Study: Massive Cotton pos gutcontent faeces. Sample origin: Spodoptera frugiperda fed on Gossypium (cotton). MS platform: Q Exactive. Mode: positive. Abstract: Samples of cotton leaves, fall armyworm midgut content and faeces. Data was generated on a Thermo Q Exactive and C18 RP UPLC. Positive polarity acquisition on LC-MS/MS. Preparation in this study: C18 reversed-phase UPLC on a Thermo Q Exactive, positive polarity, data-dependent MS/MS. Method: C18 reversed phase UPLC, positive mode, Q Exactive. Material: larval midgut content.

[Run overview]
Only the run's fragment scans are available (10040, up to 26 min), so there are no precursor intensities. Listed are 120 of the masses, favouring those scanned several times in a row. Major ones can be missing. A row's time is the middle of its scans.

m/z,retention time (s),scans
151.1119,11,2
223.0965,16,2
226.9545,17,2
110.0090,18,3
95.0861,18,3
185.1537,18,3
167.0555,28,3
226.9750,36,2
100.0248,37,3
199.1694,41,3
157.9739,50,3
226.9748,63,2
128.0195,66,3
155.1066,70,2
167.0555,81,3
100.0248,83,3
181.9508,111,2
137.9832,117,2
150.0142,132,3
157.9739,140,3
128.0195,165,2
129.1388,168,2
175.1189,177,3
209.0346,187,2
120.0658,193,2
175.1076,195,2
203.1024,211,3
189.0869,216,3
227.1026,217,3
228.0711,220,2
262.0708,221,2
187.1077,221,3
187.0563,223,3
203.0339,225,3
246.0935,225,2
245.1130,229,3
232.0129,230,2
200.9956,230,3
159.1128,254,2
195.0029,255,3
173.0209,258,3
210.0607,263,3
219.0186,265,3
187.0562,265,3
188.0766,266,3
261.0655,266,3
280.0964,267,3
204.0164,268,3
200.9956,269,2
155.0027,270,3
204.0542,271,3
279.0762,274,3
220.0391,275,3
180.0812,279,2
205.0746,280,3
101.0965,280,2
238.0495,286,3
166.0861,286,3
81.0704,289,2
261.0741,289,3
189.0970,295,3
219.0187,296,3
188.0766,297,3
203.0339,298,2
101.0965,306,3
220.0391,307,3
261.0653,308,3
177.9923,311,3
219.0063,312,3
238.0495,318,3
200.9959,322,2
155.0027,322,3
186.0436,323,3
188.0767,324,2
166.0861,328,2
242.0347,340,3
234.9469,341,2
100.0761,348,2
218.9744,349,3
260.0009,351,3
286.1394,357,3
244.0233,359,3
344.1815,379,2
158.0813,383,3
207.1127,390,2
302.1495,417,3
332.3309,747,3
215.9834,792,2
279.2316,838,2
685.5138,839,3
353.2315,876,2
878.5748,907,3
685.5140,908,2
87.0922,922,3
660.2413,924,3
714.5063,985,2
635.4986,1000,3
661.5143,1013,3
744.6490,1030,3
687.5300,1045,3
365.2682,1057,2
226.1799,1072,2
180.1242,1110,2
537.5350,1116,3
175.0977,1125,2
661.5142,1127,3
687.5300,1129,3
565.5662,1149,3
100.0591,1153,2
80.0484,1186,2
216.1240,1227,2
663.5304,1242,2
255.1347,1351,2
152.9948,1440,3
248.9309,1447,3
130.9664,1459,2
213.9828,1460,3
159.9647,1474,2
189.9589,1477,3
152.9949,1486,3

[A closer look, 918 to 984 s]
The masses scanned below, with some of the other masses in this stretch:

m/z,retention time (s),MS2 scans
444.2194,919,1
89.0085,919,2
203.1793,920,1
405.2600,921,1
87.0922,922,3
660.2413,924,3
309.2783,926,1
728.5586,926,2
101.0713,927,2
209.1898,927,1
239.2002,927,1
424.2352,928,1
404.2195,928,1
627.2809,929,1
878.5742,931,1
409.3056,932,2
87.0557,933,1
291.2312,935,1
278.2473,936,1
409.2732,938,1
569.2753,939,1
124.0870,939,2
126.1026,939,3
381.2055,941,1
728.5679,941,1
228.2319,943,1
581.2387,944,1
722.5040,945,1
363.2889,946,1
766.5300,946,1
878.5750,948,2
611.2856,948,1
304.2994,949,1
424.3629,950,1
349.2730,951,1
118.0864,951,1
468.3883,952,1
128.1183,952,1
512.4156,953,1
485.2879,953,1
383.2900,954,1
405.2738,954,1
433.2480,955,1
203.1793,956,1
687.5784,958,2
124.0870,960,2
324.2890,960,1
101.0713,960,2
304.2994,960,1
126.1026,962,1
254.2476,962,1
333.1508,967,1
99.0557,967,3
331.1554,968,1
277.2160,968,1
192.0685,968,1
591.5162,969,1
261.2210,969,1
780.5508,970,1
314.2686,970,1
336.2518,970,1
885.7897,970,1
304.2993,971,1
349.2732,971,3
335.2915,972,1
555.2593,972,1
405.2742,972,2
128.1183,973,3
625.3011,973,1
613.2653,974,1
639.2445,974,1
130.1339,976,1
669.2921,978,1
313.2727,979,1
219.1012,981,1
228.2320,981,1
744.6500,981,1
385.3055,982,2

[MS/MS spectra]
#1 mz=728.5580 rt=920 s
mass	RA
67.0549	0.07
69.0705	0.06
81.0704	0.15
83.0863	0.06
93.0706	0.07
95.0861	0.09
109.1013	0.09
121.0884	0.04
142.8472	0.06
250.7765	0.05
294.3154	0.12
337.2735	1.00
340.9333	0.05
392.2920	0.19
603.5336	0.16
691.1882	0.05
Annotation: The ion is C41H79NO7P+. (p = 0.99). Likely class: Glycerophospholipids.
Annotated peaks: 67.0549 = C5H7+; 69.0705 = C5H9+; 81.0704 = C6H9+; 83.0863 = C6H11+; 93.0706 = C7H9+; 95.0861 = C7H11+; 109.1013 = C8H13+; 294.3154 = C20H40N+; 337.2735 = C21H37O3+; 392.2920 = C20H43NO4P+

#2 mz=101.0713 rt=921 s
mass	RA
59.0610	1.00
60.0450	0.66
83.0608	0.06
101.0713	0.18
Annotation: The ion is C4H9N2O+. (p = 0.95).
Annotated peaks: 59.0610 = C2H7N2+ (C2H2O lost); 60.0450 = C2H6NO+ (C2H3N lost); 83.0608 = C4H7N2+ (H2O lost); 101.0713 = precursor

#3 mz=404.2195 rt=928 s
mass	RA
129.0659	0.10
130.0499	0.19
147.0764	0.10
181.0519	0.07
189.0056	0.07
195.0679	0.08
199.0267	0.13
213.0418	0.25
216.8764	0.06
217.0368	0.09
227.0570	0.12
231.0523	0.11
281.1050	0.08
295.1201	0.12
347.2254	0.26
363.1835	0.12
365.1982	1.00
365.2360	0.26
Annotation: Small ions: 147.0764 C5H11N2O3+, 130.0499 C5H8NO3+, 129.0659 C5H9N2O2+. Formula: undetermined. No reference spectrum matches.

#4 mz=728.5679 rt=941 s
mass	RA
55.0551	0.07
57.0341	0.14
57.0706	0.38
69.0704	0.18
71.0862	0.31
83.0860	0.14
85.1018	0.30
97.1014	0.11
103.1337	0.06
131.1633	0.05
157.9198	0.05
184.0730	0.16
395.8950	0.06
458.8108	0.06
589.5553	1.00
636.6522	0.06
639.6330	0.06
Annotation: Tentative formulas, best first: C41H78NO9+, score 0.63. Top candidate: [M+H]+ of C41H77NO9. If C41H78NO9+: fragments: 589.5553 C39H73O3+, 97.1014 C7H13+, 85.1018 C6H13+, 83.0860 C6H11+, 71.0862 C5H11+, 69.0704 C5H9+, 57.0706 C4H9+, 57.0341 C3H5O+, 55.0551 C4H7+. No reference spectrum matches.

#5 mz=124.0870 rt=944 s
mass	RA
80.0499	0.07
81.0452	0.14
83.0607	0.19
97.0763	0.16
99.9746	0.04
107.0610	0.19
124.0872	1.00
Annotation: The ion is C6H10N3+. (p = 1.00).
Annotated peaks: 80.0499 = C5H6N+ (CH4N2 lost); 81.0452 = C4H5N2+ (C2H5N lost); 83.0607 = C4H7N2+ (C2H3N lost); 97.0763 = C5H9N2+ (HCN lost); 107.0610 = C6H7N2+ (NH3 lost); 124.0872 = precursor

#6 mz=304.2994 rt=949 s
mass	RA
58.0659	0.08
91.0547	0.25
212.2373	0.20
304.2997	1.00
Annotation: Benzododecinium, CCCCCCCCCCCC[N+](C)(C)Cc1ccccc1 or a close isomer (C21H38N, [M]+). (p = 0.97). Likely class: Benzene and substituted derivatives.
Annotated peaks: 58.0659 = C3H8N+; 91.0547 = C7H7+; 212.2373 = C14H30N+ (C7H8 lost); 304.2997 = precursor

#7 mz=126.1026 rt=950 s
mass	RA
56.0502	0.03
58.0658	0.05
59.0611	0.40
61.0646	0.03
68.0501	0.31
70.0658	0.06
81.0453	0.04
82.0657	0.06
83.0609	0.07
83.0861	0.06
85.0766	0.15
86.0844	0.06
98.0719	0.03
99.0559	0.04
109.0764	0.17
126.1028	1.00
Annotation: The ion is C6H12N3+. (p = 1.00).
Annotated peaks: 56.0502 = C3H6N+ (C3H6N2 lost); 58.0658 = C3H8N+ (C3H4N2 lost); 59.0611 = C2H7N2+ (C4H5N lost); 68.0501 = C4H6N+ (C2H6N2 lost); 70.0658 = C4H8N+ (C2H4N2 lost); 81.0453 = C4H5N2+ (C2H7N lost); 82.0657 = C5H8N+ (CH4N2 lost); 83.0609 = C4H7N2+ (C2H5N lost); 85.0766 = C4H9N2+ (C2H3N lost); 98.0719 = C4H8N3+ (C2H4 lost); 109.0764 = C6H9N2+ (NH3 lost); 126.1028 = precursor

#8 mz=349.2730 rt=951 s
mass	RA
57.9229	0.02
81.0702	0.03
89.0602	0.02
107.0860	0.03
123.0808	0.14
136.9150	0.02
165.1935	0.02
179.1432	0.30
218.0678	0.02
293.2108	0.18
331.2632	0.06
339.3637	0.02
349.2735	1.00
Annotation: The ion is C22H37O3+. (p = 0.99).
Annotated peaks: 81.0702 = C6H9+; 107.0860 = C8H11+; 123.0808 = C8H11O+; 179.1432 = C12H19O+; 293.2108 = C18H29O3+ (C4H8 lost); 331.2632 = C22H35O2+ (H2O lost); 349.2735 = precursor

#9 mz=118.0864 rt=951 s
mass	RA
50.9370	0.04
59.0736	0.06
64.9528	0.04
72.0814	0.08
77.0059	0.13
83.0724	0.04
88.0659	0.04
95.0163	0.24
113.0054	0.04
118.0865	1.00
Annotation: Losses from the precursor: CH2O2 to 72.0814. Small ions: 72.0814 C4H10N+. Formula: undetermined. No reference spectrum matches.

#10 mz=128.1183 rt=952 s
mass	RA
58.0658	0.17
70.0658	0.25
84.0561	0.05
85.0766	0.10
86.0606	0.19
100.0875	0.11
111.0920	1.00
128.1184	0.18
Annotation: The ion is C6H14N3+. (p = 1.00).
Annotated peaks: 58.0658 = C3H8N+ (C3H6N2 lost); 70.0658 = C4H8N+ (C2H6N2 lost); 84.0561 = C3H6N3+ (C3H8 lost); 85.0766 = C4H9N2+ (C2H5N lost); 100.0875 = C4H10N3+ (C2H4 lost); 111.0920 = C6H11N2+ (NH3 lost); 128.1184 = precursor
Chance of each structure for C6H13N3 [M+H]+: 3-(3-aminopropylamino)propanenitrile, N#CCCNCCCN, p=0.10; (2-methyl-1,4,5,6-tetrahydropyrimidin-6-yl)methanamine, CC1=NCCC(CN)N1, p=0.06; none of these, p=0.84

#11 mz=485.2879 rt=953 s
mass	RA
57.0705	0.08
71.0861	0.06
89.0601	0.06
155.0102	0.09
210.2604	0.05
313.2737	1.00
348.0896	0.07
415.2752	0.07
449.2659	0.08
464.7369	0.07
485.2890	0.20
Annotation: Likely the lipid LPG 16:0 (C22H45O9P, [M+H]+). (p = 0.88).
Annotated peaks: 57.0705 = C4H9+; 71.0861 = C5H11+; 89.0601 = C4H9O2+; 155.0102 = C3H8O5P+; 313.2737 = C19H37O3+; 449.2659 = C22H42O7P+ (2 H2O lost); 485.2890 = precursor

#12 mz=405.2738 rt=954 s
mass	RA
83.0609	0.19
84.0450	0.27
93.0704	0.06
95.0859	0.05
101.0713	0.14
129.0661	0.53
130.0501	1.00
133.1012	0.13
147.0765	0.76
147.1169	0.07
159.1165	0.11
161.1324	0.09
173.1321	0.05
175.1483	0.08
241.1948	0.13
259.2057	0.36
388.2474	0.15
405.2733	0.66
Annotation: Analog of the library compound (CCCCCCCCCCCC(=O)NC(CCC(N)=O)C(=O)O); mass difference +76.0313, +C6H4. Formula C23H36N2O4, [M+H]+. The link is tentative.
Annotated peaks: 83.0609 = C4H7N2+; 84.0450 = C4H6NO+; 93.0704 = C7H9+; 95.0859 = C7H11+; 101.0713 = C4H9N2O+; 129.0661 = C5H9N2O2+; 130.0501 = C5H8NO3+; 133.1012 = C10H13+; 147.0765 = C5H11N2O3+; 147.1169 = C11H15+; 159.1165 = C12H15+; 161.1324 = C12H17+; 173.1321 = C13H17+; 259.2057 = C18H27O+; 405.2733 = precursor

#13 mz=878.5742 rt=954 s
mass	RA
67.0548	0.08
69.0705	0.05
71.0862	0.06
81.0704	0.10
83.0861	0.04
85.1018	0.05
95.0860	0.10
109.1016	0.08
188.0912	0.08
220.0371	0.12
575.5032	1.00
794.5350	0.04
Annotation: [M+H]+ of C45H84NO13P; a weak lead is CCCCCC=CCC=CCCCCCCCC(=O)OC(COC(=O)CCCCCCCCCCCCCCC)COP(=O)(O)OCCNCC1(O)OCC(O)C(O)C1O or something close to it. (p = 0.58). Likely class: Glycerophospholipids. This scan alone may not settle the call.
Annotated peaks: 67.0548 = C5H7+; 69.0705 = C5H9+; 71.0862 = C5H11+; 81.0704 = C6H9+; 83.0861 = C6H11+; 85.1018 = C6H13+; 95.0860 = C7H11+; 109.1016 = C8H13+; 220.0371 = C7H11NO5P+; 575.5032 = C37H67O4+; 794.5350 = C44H77NO9P+

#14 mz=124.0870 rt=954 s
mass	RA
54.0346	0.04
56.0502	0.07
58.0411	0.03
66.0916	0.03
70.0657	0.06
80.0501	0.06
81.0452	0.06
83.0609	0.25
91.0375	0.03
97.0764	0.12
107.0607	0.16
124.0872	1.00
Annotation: The ion is C6H10N3+. (p = 1.00).
Annotated peaks: 54.0346 = C3H4N+ (C3H6N2 lost); 56.0502 = C3H6N+ (C3H4N2 lost); 70.0657 = C4H8N+ (C2H2N2 lost); 80.0501 = C5H6N+ (CH4N2 lost); 81.0452 = C4H5N2+ (C2H5N lost); 83.0609 = C4H7N2+ (C2H3N lost); 97.0764 = C5H9N2+ (HCN lost); 107.0607 = C6H7N2+ (NH3 lost); 124.0872 = precursor

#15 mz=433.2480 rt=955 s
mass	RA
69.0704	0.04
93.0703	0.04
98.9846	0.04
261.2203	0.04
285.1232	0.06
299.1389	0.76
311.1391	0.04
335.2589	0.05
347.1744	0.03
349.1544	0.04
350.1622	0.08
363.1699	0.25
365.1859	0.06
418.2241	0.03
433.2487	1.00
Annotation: Ion formula probably C27H33N2O3+. (p = 0.51).
Annotated peaks: 69.0704 = C5H9+; 93.0703 = C7H9+; 285.1232 = C16H17N2O3+; 299.1389 = C17H19N2O3+; 311.1391 = C18H19N2O3+; 349.1544 = C21H21N2O3+ (C6H12 lost); 350.1622 = C21H22N2O3+•; 363.1699 = C22H23N2O3+ (C5H10 lost); 365.1859 = C22H25N2O3+ (C5H8 lost); 433.2487 = precursor

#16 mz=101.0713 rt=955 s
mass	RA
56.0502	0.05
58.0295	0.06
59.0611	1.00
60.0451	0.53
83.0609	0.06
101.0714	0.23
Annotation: The ion is C4H9N2O+. (p = 0.95).
Annotated peaks: 56.0502 = C3H6N+ (CH3NO lost); 58.0295 = C2H4NO+ (C2H5N lost); 59.0611 = C2H7N2+ (C2H2O lost); 60.0451 = C2H6NO+ (C2H3N lost); 83.0609 = C4H7N2+ (H2O lost); 101.0714 = precursor

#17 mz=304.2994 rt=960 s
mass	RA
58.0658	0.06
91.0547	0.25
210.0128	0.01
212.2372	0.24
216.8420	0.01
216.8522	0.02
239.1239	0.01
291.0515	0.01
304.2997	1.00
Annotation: Benzododecinium, CCCCCCCCCCCC[N+](C)(C)Cc1ccccc1 or a close isomer (C21H38N, [M]+). (p = 0.95). Likely class: Benzene and substituted derivatives.
Annotated peaks: 58.0658 = C3H8N+; 91.0547 = C7H7+; 212.2372 = C14H30N+ (C7H8 lost); 304.2997 = precursor

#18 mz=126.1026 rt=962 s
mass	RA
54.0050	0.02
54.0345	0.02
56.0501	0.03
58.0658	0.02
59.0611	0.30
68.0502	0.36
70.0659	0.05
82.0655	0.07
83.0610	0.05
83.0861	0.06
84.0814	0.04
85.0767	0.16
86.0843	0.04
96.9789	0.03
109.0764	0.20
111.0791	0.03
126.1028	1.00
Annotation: The ion is C6H12N3+. (p = 1.00).
Annotated peaks: 54.0345 = C3H4N+ (C3H8N2 lost); 56.0501 = C3H6N+ (C3H6N2 lost); 58.0658 = C3H8N+ (C3H4N2 lost); 59.0611 = C2H7N2+ (C4H5N lost); 68.0502 = C4H6N+ (C2H6N2 lost); 70.0659 = C4H8N+ (C2H4N2 lost); 82.0655 = C5H8N+ (CH4N2 lost); 83.0610 = C4H7N2+ (C2H5N lost); 84.0814 = C5H10N+ (CH2N2 lost); 85.0767 = C4H9N2+ (C2H3N lost); 109.0764 = C6H9N2+ (NH3 lost); 126.1028 = precursor

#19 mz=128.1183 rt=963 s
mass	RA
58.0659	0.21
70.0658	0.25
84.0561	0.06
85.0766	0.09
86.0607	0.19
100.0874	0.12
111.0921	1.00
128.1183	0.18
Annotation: The ion is C6H14N3+. (p = 1.00).
Annotated peaks: 58.0659 = C3H8N+ (C3H6N2 lost); 70.0658 = C4H8N+ (C2H6N2 lost); 84.0561 = C3H6N3+ (C3H8 lost); 85.0766 = C4H9N2+ (C2H5N lost); 100.0874 = C4H10N3+ (C2H4 lost); 111.0921 = C6H11N2+ (NH3 lost); 128.1183 = precursor
Chance of each structure for C6H13N3 [M+H]+: 3-(3-aminopropylamino)propanenitrile, N#CCCNCCCN, p=0.10; (2-methyl-1,4,5,6-tetrahydropyrimidin-6-yl)methanamine, CC1=NCCC(CN)N1, p=0.06; none of these, p=0.84

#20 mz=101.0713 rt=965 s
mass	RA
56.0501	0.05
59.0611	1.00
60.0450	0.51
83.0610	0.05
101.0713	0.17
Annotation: The ion is C4H9N2O+. (p = 0.95).
Annotated peaks: 56.0501 = C3H6N+ (CH3NO lost); 59.0611 = C2H7N2+ (C2H2O lost); 60.0450 = C2H6NO+ (C2H3N lost); 83.0610 = C4H7N2+ (H2O lost); 101.0713 = precursor

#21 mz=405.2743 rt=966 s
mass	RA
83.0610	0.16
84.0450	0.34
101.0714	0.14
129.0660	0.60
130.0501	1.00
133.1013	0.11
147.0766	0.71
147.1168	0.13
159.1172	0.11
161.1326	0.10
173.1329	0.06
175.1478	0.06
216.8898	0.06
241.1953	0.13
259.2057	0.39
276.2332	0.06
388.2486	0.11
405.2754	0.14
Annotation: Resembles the [M+H]+ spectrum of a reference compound (CCCCCCCCCCCC(=O)NC(CCC(N)=O)C(=O)O, m/z 329.2435); the precursor differs by +C6H4. Likely C23H36N2O4, observed as [M+H]+. The link is tentative.
Annotated peaks: 83.0610 = C4H7N2+; 84.0450 = C4H6NO+; 101.0714 = C4H9N2O+; 129.0660 = C5H9N2O2+; 130.0501 = C5H8NO3+; 133.1013 = C10H13+; 147.0766 = C5H11N2O3+; 147.1168 = C11H15+; 159.1172 = C12H15+; 161.1326 = C12H17+; 173.1329 = C13H17+; 259.2057 = C18H27O+; 276.2332 = C18H30NO+; 388.2486 = C23H34NO4+ (NH3 lost); 405.2754 = precursor

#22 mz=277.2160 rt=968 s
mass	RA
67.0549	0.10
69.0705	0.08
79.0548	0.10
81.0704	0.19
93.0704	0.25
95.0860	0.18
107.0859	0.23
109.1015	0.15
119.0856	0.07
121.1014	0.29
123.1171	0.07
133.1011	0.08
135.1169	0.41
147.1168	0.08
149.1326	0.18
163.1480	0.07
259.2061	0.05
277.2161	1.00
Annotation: The ion is C18H29O2+. (p = 1.00).
Annotated peaks: 67.0549 = C5H7+; 69.0705 = C5H9+; 79.0548 = C6H7+; 81.0704 = C6H9+; 93.0704 = C7H9+; 95.0860 = C7H11+; 107.0859 = C8H11+; 109.1015 = C8H13+; 119.0856 = C9H11+; 121.1014 = C9H13+; 123.1171 = C9H15+; 133.1011 = C10H13+; 135.1169 = C10H15+; 147.1168 = C11H15+; 149.1326 = C11H17+; 163.1480 = C12H19+; 259.2061 = C18H27O+ (H2O lost); 277.2161 = precursor

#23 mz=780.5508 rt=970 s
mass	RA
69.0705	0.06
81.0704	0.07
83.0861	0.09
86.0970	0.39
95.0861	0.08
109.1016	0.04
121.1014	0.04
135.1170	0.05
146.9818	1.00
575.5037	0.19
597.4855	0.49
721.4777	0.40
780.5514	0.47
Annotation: Likely formula C42H80NO8P ([M+Na]+, ion C42H80NNaO8P+). (p = 0.88). Likely class: Glycerophospholipids.
Annotated peaks: 69.0705 = C5H9+; 81.0704 = C6H9+; 83.0861 = C6H11+; 86.0970 = C5H12N+; 95.0861 = C7H11+; 109.1016 = C8H13+; 121.1014 = C9H13+; 135.1170 = C10H15+; 146.9818 = C2H5NaO4P+; 721.4777 = C39H71NaO8P+ (C3H9N lost); 780.5514 = precursor

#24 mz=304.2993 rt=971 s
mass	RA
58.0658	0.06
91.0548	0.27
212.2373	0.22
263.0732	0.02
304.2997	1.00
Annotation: Benzododecinium, CCCCCCCCCCCC[N+](C)(C)Cc1ccccc1 or a close isomer (C21H38N, [M]+). (p = 0.95). Likely class: Benzene and substituted derivatives.
Annotated peaks: 58.0658 = C3H8N+; 91.0548 = C7H7+; 212.2373 = C14H30N+ (C7H8 lost); 304.2997 = precursor

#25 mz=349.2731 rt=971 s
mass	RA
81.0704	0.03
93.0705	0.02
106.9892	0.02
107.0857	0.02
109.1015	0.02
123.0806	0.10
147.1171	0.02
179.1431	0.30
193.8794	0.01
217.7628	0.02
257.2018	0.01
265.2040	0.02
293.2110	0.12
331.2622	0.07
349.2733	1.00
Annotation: The ion is C22H37O3+. (p = 0.99).
Annotated peaks: 81.0704 = C6H9+; 93.0705 = C7H9+; 107.0857 = C8H11+; 109.1015 = C8H13+; 123.0806 = C8H11O+; 147.1171 = C11H15+; 179.1431 = C12H19O+; 293.2110 = C18H29O3+ (C4H8 lost); 349.2733 = precursor

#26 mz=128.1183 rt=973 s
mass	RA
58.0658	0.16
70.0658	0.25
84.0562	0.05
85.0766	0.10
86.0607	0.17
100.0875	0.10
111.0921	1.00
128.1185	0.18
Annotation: The ion is C6H14N3+. (p = 1.00).
Annotated peaks: 58.0658 = C3H8N+ (C3H6N2 lost); 70.0658 = C4H8N+ (C2H6N2 lost); 84.0562 = C3H6N3+ (C3H8 lost); 85.0766 = C4H9N2+ (C2H5N lost); 100.0875 = C4H10N3+ (C2H4 lost); 111.0921 = C6H11N2+ (NH3 lost); 128.1185 = precursor
Chance of each structure for C6H13N3 [M+H]+: 3-(3-aminopropylamino)propanenitrile, N#CCCNCCCN, p=0.10; (2-methyl-1,4,5,6-tetrahydropyrimidin-6-yl)methanamine, CC1=NCCC(CN)N1, p=0.06; none of these, p=0.84

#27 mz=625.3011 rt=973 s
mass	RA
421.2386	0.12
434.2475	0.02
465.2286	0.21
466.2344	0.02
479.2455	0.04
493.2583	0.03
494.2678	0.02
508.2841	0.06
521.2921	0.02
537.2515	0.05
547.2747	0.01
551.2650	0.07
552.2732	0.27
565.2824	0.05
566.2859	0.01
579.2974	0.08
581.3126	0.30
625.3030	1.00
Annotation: Likely formula C36H40N4O6 ([M+H]+, ion C36H41N4O6+). (p = 0.97). Likely class: Tetrapyrroles and derivatives.
Annotated peaks: 479.2455 = C30H31N4O2+; 537.2515 = C32H33N4O4+ (C4H8O2 lost); 551.2650 = C33H35N4O4+ (C3H6O2 lost); 552.2732 = C33H36N4O4+•; 565.2824 = C34H37N4O4+ (C2H4O2 lost); 579.2974 = C35H39N4O4+ (CH2O2 lost); 581.3126 = C35H41N4O4+ (CO2 lost); 625.3030 = precursor
Chance of each structure for C36H40N4O6 [M+H]+: C=Cc1c(C)c2cc3nc(c(CC(=O)OC)c4nc(cc5[nH]c(cc1[nH]2)c(C)c5CC)C(C)=C4C(=O)O)C(CCC(=O)OC)C3C, p=0.22; none of these, p=0.78

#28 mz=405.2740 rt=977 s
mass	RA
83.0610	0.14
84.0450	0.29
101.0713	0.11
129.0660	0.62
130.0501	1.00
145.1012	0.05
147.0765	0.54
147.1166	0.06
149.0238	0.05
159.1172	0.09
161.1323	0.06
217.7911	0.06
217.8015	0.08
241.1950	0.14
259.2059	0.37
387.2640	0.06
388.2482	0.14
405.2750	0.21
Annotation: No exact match. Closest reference: FA 20:3 amide of glutamine ([M+H]+ 435.3217), shifted by -30.0470 (-C2H6). Ion C23H37N2O4+, neutral C23H36N2O4. Treat the relationship as a lead only.
Annotated peaks: 83.0610 = C4H7N2+; 84.0450 = C4H6NO+; 101.0713 = C4H9N2O+; 129.0660 = C5H9N2O2+; 130.0501 = C5H8NO3+; 145.1012 = C11H13+; 147.0765 = C5H11N2O3+; 147.1166 = C11H15+; 159.1172 = C12H15+; 161.1323 = C12H17+; 241.1950 = C18H25+; 259.2059 = C18H27O+; 405.2750 = precursor

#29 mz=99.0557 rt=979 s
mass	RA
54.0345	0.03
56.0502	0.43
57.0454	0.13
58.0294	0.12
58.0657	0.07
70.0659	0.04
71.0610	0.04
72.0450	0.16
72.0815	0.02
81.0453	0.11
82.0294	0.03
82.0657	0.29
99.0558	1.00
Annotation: Likely formula C4H6N2O ([M+H]+, ion C4H7N2O+). (p = 0.91).
Annotated peaks: 54.0345 = C3H4N+ (CH3NO lost); 56.0502 = C3H6N+ (HNCO lost); 57.0454 = C2H5N2+ (C2H2O lost); 58.0294 = C2H4NO+ (C2H3N lost); 71.0610 = C3H7N2+ (CO lost); 72.0450 = C3H6NO+ (HCN lost); 81.0453 = C4H5N2+ (H2O lost); 82.0294 = C4H4NO+ (NH3 lost); 99.0558 = precursor

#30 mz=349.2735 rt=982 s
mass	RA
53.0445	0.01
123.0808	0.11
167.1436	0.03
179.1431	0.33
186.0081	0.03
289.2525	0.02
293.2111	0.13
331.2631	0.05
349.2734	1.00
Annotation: The ion is C22H37O3+. (p = 0.99).
Annotated peaks: 123.0808 = C8H11O+; 167.1436 = C11H19O+; 179.1431 = C12H19O+; 289.2525 = C20H33O+ (C2H4O2 lost); 293.2111 = C18H29O3+ (C4H8 lost); 331.2631 = C22H35O2+ (H2O lost); 349.2734 = precursor

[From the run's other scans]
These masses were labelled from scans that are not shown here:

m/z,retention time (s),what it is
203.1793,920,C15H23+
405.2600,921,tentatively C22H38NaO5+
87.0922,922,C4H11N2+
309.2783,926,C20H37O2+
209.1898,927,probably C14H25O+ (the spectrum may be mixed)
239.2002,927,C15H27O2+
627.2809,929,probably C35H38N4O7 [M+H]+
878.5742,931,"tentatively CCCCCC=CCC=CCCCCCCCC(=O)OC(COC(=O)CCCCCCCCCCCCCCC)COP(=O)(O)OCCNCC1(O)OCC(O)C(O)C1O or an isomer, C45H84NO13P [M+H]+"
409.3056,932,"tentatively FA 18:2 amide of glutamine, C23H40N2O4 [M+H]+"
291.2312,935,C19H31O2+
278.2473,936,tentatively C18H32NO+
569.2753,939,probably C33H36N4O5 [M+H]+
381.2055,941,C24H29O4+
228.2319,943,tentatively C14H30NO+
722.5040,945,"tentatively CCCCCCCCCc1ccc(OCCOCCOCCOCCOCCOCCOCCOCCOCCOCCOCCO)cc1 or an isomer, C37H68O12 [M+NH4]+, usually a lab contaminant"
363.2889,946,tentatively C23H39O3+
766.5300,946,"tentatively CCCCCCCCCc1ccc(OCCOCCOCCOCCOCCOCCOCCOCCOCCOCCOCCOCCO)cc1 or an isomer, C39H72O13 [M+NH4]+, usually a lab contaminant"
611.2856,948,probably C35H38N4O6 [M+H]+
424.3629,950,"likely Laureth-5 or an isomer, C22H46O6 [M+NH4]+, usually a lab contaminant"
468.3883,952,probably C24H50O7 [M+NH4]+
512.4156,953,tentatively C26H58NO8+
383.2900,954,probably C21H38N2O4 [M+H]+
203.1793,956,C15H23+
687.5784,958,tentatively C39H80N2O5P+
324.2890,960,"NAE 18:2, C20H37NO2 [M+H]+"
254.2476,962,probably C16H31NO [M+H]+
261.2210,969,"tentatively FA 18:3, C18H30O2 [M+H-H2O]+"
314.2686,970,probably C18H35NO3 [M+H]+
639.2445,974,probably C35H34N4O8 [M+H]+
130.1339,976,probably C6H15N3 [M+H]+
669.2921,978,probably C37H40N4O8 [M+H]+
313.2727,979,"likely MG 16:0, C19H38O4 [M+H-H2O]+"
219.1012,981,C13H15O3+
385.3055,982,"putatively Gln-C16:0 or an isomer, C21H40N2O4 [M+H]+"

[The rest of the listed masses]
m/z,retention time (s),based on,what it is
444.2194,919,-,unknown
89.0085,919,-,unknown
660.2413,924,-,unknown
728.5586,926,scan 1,C41H79NO7P+
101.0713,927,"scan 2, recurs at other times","C4H9N2O+ (perhaps background, or a peak's tail)"
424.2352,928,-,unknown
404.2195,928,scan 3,unknown
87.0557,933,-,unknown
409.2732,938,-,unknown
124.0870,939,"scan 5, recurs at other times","C6H10N3+ (perhaps background, or a peak's tail)"
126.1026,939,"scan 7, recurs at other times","C6H12N3+ (perhaps background, or a peak's tail)"
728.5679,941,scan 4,unknown
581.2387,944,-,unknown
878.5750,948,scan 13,"tentatively CCCCCC=CCC=CCCCCCCCC(=O)OC(COC(=O)CCCCCCCCCCCCCCC)COP(=O)(O)OCCNCC1(O)OCC(O)C(O)C1O or an isomer, C45H84NO13P [M+H]+"
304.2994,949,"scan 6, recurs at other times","Benzododecinium or an isomer, C21H38N [M]+, usually a lab contaminant (perhaps background, or a peak's tail)"
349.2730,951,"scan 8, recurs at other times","C22H37O3+ (perhaps background, or a peak's tail)"
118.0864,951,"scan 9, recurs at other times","unknown (perhaps background, or a peak's tail)"
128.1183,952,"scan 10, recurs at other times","C6H14N3+ (perhaps background, or a peak's tail)"
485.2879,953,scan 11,"likely LPG 16:0, C22H45O9P [M+H]+"
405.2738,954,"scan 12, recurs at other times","probably C23H36N2O4 [M+H]+ (perhaps background, or a peak's tail)"
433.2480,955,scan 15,tentatively C27H33N2O3+
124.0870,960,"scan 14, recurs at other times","C6H10N3+ (perhaps background, or a peak's tail)"
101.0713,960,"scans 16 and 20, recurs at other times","C4H9N2O+ (perhaps background, or a peak's tail)"
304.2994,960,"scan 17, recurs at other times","Benzododecinium or an isomer, C21H38N [M]+, usually a lab contaminant (perhaps background, or a peak's tail)"
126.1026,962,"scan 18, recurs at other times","C6H12N3+ (perhaps background, or a peak's tail)"
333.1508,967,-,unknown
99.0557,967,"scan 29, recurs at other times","probably C4H6N2O [M+H]+ (perhaps background, or a peak's tail)"
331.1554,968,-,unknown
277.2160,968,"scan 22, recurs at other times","C18H29O2+ (perhaps background, or a peak's tail)"
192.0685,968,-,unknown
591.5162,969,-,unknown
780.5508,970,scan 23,probably C42H80NO8P [M+Na]+
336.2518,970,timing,probably [M+Na]+ of the molecule that gives 314.2686 (C18H35NO3)
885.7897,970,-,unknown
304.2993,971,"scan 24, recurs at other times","Benzododecinium or an isomer, C21H38N [M]+, usually a lab contaminant (perhaps background, or a peak's tail)"
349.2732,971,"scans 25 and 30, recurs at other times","C22H37O3+ (perhaps background, or a peak's tail)"
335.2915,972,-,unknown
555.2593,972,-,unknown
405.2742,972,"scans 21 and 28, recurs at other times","probably C23H36N2O4 [M+H]+ (perhaps background, or a peak's tail)"
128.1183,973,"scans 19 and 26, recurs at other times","C6H14N3+ (perhaps background, or a peak's tail)"
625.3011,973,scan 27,probably C36H40N4O6 [M+H]+
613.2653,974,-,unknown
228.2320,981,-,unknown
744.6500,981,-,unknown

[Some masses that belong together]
- At 970 s, 2 masses probably come from one molecule, C18H35NO3: 314.2686 [M+H]+ and 336.2518 [M+Na]+.